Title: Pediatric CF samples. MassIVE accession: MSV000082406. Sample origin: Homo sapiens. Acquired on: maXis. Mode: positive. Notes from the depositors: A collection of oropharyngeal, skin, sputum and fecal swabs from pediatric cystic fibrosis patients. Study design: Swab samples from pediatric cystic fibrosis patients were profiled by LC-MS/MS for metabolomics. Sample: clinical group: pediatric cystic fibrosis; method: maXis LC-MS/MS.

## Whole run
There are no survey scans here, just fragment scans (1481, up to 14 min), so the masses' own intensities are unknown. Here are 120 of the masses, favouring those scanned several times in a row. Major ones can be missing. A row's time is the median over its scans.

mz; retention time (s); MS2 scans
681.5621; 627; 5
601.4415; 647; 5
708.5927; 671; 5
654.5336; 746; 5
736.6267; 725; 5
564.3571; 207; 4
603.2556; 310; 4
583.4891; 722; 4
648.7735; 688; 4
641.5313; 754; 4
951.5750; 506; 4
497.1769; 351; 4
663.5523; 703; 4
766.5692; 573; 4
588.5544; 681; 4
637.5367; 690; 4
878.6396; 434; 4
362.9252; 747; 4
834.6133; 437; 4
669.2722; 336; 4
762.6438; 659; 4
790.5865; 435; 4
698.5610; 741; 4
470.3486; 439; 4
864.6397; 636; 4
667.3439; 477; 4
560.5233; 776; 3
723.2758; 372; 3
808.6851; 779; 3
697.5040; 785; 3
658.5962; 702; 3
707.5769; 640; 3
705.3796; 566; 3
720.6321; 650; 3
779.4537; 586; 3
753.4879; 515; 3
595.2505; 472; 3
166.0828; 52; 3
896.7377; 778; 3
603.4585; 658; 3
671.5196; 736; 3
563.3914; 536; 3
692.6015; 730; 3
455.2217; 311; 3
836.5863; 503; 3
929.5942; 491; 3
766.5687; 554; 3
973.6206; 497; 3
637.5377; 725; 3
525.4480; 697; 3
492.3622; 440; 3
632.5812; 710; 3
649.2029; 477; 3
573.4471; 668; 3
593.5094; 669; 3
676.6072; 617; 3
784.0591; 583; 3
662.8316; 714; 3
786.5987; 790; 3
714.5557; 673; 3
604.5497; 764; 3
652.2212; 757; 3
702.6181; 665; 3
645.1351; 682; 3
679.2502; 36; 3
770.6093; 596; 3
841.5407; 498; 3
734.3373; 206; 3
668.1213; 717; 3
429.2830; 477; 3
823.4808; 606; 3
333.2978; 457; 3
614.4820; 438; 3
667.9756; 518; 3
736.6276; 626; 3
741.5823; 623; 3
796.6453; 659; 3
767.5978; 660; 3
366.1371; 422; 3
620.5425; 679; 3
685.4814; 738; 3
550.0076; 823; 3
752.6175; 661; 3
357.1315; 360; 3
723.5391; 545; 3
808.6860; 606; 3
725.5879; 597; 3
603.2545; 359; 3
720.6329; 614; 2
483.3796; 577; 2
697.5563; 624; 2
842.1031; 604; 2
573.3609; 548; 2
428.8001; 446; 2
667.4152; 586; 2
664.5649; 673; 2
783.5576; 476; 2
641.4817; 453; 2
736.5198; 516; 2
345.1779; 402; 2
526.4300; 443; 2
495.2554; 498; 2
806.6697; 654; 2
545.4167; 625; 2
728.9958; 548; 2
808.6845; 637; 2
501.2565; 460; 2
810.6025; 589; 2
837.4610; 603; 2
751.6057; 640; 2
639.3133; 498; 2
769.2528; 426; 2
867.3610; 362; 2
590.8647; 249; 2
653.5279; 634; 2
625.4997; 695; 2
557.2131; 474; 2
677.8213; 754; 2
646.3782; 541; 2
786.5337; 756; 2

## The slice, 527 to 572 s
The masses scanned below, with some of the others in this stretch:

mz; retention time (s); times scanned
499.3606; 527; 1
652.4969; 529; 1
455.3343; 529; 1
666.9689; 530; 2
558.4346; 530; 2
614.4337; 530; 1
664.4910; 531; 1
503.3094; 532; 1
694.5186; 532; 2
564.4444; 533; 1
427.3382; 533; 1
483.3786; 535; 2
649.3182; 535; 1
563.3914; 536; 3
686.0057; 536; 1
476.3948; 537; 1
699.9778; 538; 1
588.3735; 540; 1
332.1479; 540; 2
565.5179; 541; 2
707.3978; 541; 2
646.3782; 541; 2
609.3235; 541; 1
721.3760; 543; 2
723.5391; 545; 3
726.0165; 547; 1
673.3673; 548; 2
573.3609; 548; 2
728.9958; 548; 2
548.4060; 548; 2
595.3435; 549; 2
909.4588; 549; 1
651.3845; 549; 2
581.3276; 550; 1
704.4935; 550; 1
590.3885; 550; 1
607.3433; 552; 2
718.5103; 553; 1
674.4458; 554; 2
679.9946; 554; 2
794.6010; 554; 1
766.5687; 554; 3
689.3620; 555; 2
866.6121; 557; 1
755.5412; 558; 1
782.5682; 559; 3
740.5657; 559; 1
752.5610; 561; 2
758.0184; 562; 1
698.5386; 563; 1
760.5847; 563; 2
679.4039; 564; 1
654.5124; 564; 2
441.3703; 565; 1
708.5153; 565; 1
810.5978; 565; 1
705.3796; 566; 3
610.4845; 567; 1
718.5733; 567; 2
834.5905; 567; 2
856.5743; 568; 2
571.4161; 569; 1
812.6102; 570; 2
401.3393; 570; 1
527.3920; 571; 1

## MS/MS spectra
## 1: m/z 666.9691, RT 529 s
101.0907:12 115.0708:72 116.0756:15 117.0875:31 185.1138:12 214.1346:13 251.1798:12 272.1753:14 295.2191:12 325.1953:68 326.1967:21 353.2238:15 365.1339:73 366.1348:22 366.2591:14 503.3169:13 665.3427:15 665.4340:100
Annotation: No confident formula. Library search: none.

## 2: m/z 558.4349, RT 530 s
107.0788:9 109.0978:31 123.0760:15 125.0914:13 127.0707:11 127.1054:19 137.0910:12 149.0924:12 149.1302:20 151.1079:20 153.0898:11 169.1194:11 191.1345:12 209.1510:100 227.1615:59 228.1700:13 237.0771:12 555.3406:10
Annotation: Tentative composition C31H60NO7+. A better scan would help confirm this. Some main peaks are unassigned, so the spectrum may be mixed.

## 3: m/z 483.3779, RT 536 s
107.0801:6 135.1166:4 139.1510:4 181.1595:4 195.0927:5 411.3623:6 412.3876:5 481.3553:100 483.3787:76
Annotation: Tentative composition C30H52NaO3+. A better scan would help confirm this.

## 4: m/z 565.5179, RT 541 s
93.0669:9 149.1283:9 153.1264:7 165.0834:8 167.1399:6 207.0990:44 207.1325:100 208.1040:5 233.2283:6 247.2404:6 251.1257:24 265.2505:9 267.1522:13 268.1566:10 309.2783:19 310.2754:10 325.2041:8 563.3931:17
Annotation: Tentative composition C36H69O4+. Some main peaks are unassigned, so the spectrum may be mixed.

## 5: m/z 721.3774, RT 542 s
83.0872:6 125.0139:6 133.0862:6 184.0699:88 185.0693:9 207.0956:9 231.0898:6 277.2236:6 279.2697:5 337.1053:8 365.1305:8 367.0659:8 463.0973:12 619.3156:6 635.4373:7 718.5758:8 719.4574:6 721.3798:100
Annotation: By mass alone: 133.0862 C6H13O3+. No confident formula. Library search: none.

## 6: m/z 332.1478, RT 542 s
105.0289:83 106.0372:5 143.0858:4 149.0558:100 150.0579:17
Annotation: Composition C18H22NO5+; not identified further. A better scan would help confirm this. Some main peaks are unassigned, so the spectrum may be mixed.

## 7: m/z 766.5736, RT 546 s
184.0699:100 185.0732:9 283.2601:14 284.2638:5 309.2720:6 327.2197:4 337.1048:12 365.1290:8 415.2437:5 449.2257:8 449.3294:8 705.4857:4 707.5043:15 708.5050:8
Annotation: Composition C44H81NO7P+; not identified further.

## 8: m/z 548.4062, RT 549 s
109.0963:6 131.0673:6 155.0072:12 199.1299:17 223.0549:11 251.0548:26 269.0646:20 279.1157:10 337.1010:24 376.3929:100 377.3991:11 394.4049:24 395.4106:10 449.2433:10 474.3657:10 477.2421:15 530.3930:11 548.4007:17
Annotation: Likely the lipid LPE O-24:2 (C29H58NO6P, [M+H]+).

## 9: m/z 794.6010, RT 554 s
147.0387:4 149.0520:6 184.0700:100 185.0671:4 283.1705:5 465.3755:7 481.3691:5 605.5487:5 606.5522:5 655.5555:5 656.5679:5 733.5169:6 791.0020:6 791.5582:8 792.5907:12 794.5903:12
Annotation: Tentative composition C46H85NO7P+.

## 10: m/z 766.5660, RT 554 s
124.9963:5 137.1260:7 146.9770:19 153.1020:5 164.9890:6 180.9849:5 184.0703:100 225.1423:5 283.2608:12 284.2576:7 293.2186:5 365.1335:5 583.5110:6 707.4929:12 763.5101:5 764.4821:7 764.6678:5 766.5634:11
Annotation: Precursor loses C3H9N to 707.4929. By mass alone: 153.1020 C8H13N2O+. No confident formula. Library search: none.

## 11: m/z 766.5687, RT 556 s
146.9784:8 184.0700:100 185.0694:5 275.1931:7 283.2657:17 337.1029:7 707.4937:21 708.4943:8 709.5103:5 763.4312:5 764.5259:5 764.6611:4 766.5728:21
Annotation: Tentative composition C44H81NO7P+. A better scan would help confirm this.

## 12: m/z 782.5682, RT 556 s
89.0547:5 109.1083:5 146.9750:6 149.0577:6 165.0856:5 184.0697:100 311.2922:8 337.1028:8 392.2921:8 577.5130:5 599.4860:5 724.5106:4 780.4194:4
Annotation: Tentative composition C44H81NO8P+.

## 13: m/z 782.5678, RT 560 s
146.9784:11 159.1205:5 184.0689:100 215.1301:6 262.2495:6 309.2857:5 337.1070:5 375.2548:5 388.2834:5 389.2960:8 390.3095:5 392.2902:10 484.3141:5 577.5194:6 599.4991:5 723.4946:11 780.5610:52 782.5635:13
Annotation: Tentative composition C42H82NNaO8P+. This ion alone may not settle the call.

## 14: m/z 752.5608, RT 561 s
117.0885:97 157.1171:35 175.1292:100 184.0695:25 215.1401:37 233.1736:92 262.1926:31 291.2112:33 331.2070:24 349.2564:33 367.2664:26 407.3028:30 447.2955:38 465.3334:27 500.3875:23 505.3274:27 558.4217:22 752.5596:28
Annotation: Tentative composition C43H79NO7P+. A better scan would help confirm this.

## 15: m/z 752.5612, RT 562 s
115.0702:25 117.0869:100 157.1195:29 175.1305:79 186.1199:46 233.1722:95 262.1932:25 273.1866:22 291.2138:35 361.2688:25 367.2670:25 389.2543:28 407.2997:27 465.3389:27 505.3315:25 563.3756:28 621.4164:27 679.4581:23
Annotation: Composition C43H79NO7P+; not identified further. A better scan would help confirm this.

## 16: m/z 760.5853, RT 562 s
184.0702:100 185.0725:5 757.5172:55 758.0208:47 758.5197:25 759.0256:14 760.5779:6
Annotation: Composition C42H83NO8P+; not identified further. Some main peaks are unassigned, so the spectrum may be mixed.

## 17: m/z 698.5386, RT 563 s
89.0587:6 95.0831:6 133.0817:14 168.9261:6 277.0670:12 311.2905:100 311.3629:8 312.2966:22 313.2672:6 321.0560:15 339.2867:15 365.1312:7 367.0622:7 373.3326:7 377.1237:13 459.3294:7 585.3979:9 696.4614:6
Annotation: C36H76NO11+; most likely C36H72O11 as [M+NH4]+. No structure assigned. Some main peaks are unassigned, so the spectrum may be mixed.

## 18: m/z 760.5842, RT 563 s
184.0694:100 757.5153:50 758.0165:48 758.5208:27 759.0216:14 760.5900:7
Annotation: Composition C42H83NO8P+; not identified further. Some main peaks are unassigned, so the spectrum may be mixed.

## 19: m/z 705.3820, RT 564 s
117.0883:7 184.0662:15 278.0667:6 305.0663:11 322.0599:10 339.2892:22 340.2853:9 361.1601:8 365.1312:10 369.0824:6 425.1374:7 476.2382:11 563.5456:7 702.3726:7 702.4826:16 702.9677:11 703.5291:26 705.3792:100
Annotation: Tentative composition C36H58NaO12+. A better scan would help confirm this.

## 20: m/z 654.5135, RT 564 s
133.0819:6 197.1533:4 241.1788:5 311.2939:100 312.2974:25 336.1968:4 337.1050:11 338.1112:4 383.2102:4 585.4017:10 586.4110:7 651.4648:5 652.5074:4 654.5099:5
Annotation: C34H72NO10+; most likely C34H68O10 as [M+NH4]+. No structure assigned. Confidence 0.75. Likely class: Fatty Acyls.
Peaks: m/z 197.1533 C12H21O2+; m/z 241.1788 C14H25O3+; m/z 311.2939 C20H39O2+; m/z 654.5099 precursor
Structure candidates for C34H68O10 [M+NH4]+, most likely first: CCCCCCCCCCCCCCCCCC(=O)OCCOCCOCCOCCOCCOCCOCCOCCO: 0.38; CC(C)CCCCCCCCCCCCCCC(=O)OCCOCCOCCOCCOCCOCCOCCOCCO: 0.03; not listed: 0.59

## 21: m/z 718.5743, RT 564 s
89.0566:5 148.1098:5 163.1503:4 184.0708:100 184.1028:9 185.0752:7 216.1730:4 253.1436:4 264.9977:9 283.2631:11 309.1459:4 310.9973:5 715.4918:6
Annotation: Tentative composition C40H81NO7P+.

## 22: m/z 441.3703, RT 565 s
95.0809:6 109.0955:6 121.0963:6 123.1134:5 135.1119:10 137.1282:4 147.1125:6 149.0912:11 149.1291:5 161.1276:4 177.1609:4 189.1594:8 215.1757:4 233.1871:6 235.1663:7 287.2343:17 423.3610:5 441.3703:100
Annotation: Composition C30H49O2+; not identified further. A better scan would help confirm this.

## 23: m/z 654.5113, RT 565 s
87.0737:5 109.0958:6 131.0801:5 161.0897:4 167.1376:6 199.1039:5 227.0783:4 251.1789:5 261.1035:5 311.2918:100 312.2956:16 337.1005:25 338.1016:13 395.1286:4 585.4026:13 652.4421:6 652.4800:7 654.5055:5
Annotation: Tentative composition C34H72NO10+. A better scan would help confirm this.

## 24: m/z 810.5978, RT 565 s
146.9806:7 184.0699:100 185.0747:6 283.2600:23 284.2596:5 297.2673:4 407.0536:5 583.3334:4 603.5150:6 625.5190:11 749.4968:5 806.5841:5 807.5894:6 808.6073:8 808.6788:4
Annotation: Composition C46H85NO8P+; not identified further.

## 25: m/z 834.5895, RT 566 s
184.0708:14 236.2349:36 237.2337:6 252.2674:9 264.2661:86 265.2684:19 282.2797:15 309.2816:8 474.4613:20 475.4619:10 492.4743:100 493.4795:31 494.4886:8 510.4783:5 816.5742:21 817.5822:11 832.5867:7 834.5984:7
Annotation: Composition C44H84NO13+; not identified further. A better scan would help confirm this.

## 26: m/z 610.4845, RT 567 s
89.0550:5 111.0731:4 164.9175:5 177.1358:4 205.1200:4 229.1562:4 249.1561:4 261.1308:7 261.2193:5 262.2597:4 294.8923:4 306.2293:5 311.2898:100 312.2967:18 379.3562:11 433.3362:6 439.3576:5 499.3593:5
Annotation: Composition C32H68NO9+; not identified further. A better scan would help confirm this. Some main peaks are unassigned, so the spectrum may be mixed.

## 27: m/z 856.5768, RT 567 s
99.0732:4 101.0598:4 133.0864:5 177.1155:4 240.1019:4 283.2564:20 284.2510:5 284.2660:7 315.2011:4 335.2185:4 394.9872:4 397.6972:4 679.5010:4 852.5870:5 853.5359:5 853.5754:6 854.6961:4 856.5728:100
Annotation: Tentative composition C44H83NNaO13+. This ion alone may not settle the call.

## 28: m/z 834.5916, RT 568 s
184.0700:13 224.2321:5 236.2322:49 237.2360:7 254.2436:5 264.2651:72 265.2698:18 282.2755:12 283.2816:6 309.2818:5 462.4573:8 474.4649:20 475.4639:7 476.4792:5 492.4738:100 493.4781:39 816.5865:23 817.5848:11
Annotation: Composition C44H84NO13+; not identified further. A better scan would help confirm this.

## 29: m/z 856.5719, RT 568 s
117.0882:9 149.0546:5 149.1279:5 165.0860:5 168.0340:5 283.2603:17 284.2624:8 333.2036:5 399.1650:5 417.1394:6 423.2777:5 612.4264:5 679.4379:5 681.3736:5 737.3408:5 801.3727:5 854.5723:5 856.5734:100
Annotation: Tentative composition C44H83NNaO13+. This ion alone may not settle the call.

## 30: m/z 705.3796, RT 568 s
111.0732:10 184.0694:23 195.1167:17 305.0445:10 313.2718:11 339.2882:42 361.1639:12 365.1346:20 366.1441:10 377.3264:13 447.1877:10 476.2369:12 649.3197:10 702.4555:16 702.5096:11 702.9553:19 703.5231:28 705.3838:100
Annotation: Precursor loses C4H8 to 649.3197. No confident formula. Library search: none.

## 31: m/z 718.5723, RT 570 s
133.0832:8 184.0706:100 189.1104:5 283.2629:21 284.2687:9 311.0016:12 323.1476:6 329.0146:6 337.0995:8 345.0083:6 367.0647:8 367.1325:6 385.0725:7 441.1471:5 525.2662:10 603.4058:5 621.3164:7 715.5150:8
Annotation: Tentative composition C40H81NO7P+.

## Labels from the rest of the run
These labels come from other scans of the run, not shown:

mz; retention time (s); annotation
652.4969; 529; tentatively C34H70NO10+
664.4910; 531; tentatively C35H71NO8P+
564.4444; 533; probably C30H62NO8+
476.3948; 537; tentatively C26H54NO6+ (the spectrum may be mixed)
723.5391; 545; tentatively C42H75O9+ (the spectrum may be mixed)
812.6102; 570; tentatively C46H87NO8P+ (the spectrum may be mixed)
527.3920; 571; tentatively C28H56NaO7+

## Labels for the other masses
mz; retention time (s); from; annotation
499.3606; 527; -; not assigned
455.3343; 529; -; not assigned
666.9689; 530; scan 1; not assigned
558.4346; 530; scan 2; tentatively C31H60NO7+ (the spectrum may be mixed)
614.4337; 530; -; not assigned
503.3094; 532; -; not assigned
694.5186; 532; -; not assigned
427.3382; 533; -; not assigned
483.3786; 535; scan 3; tentatively C30H52NaO3+
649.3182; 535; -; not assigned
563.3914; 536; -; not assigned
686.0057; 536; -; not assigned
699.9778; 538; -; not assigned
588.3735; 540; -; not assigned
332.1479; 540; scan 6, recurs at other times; probably C18H22NO5+ (the spectrum may be mixed) (perhaps background, or a peak's tail)
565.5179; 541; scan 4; tentatively C36H69O4+ (the spectrum may be mixed)
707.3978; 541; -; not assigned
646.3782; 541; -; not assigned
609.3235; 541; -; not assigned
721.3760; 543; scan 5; not assigned
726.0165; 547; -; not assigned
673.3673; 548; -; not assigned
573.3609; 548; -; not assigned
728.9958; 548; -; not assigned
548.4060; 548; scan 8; likely LPE O-24:2, C29H58NO6P [M+H]+
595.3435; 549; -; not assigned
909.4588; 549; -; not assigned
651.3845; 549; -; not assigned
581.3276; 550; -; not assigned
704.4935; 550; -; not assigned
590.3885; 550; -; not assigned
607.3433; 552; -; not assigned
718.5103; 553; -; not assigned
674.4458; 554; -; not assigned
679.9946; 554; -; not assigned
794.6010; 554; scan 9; tentatively C46H85NO7P+
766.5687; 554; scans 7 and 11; probably C44H81NO7P+
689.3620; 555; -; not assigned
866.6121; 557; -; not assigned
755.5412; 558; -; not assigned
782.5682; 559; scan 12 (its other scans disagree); tentatively C44H81NO8P+
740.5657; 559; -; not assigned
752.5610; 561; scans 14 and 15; tentatively C43H79NO7P+
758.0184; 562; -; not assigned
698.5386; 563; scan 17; probably C36H72O11 [M+NH4]+ (the spectrum may be mixed)
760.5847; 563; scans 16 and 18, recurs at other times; probably C42H83NO8P+ (the spectrum may be mixed) (perhaps background, or a peak's tail)
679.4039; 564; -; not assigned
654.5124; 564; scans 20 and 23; probably C34H68O10 [M+NH4]+
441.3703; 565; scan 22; probably C30H49O2+
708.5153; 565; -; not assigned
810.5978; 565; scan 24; probably C46H85NO8P+
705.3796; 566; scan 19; tentatively C36H58NaO12+
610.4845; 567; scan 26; probably C32H68NO9+ (the spectrum may be mixed)
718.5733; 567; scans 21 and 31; tentatively C40H81NO7P+
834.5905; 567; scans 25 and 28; probably C44H84NO13+
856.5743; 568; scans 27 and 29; tentatively C44H83NNaO13+
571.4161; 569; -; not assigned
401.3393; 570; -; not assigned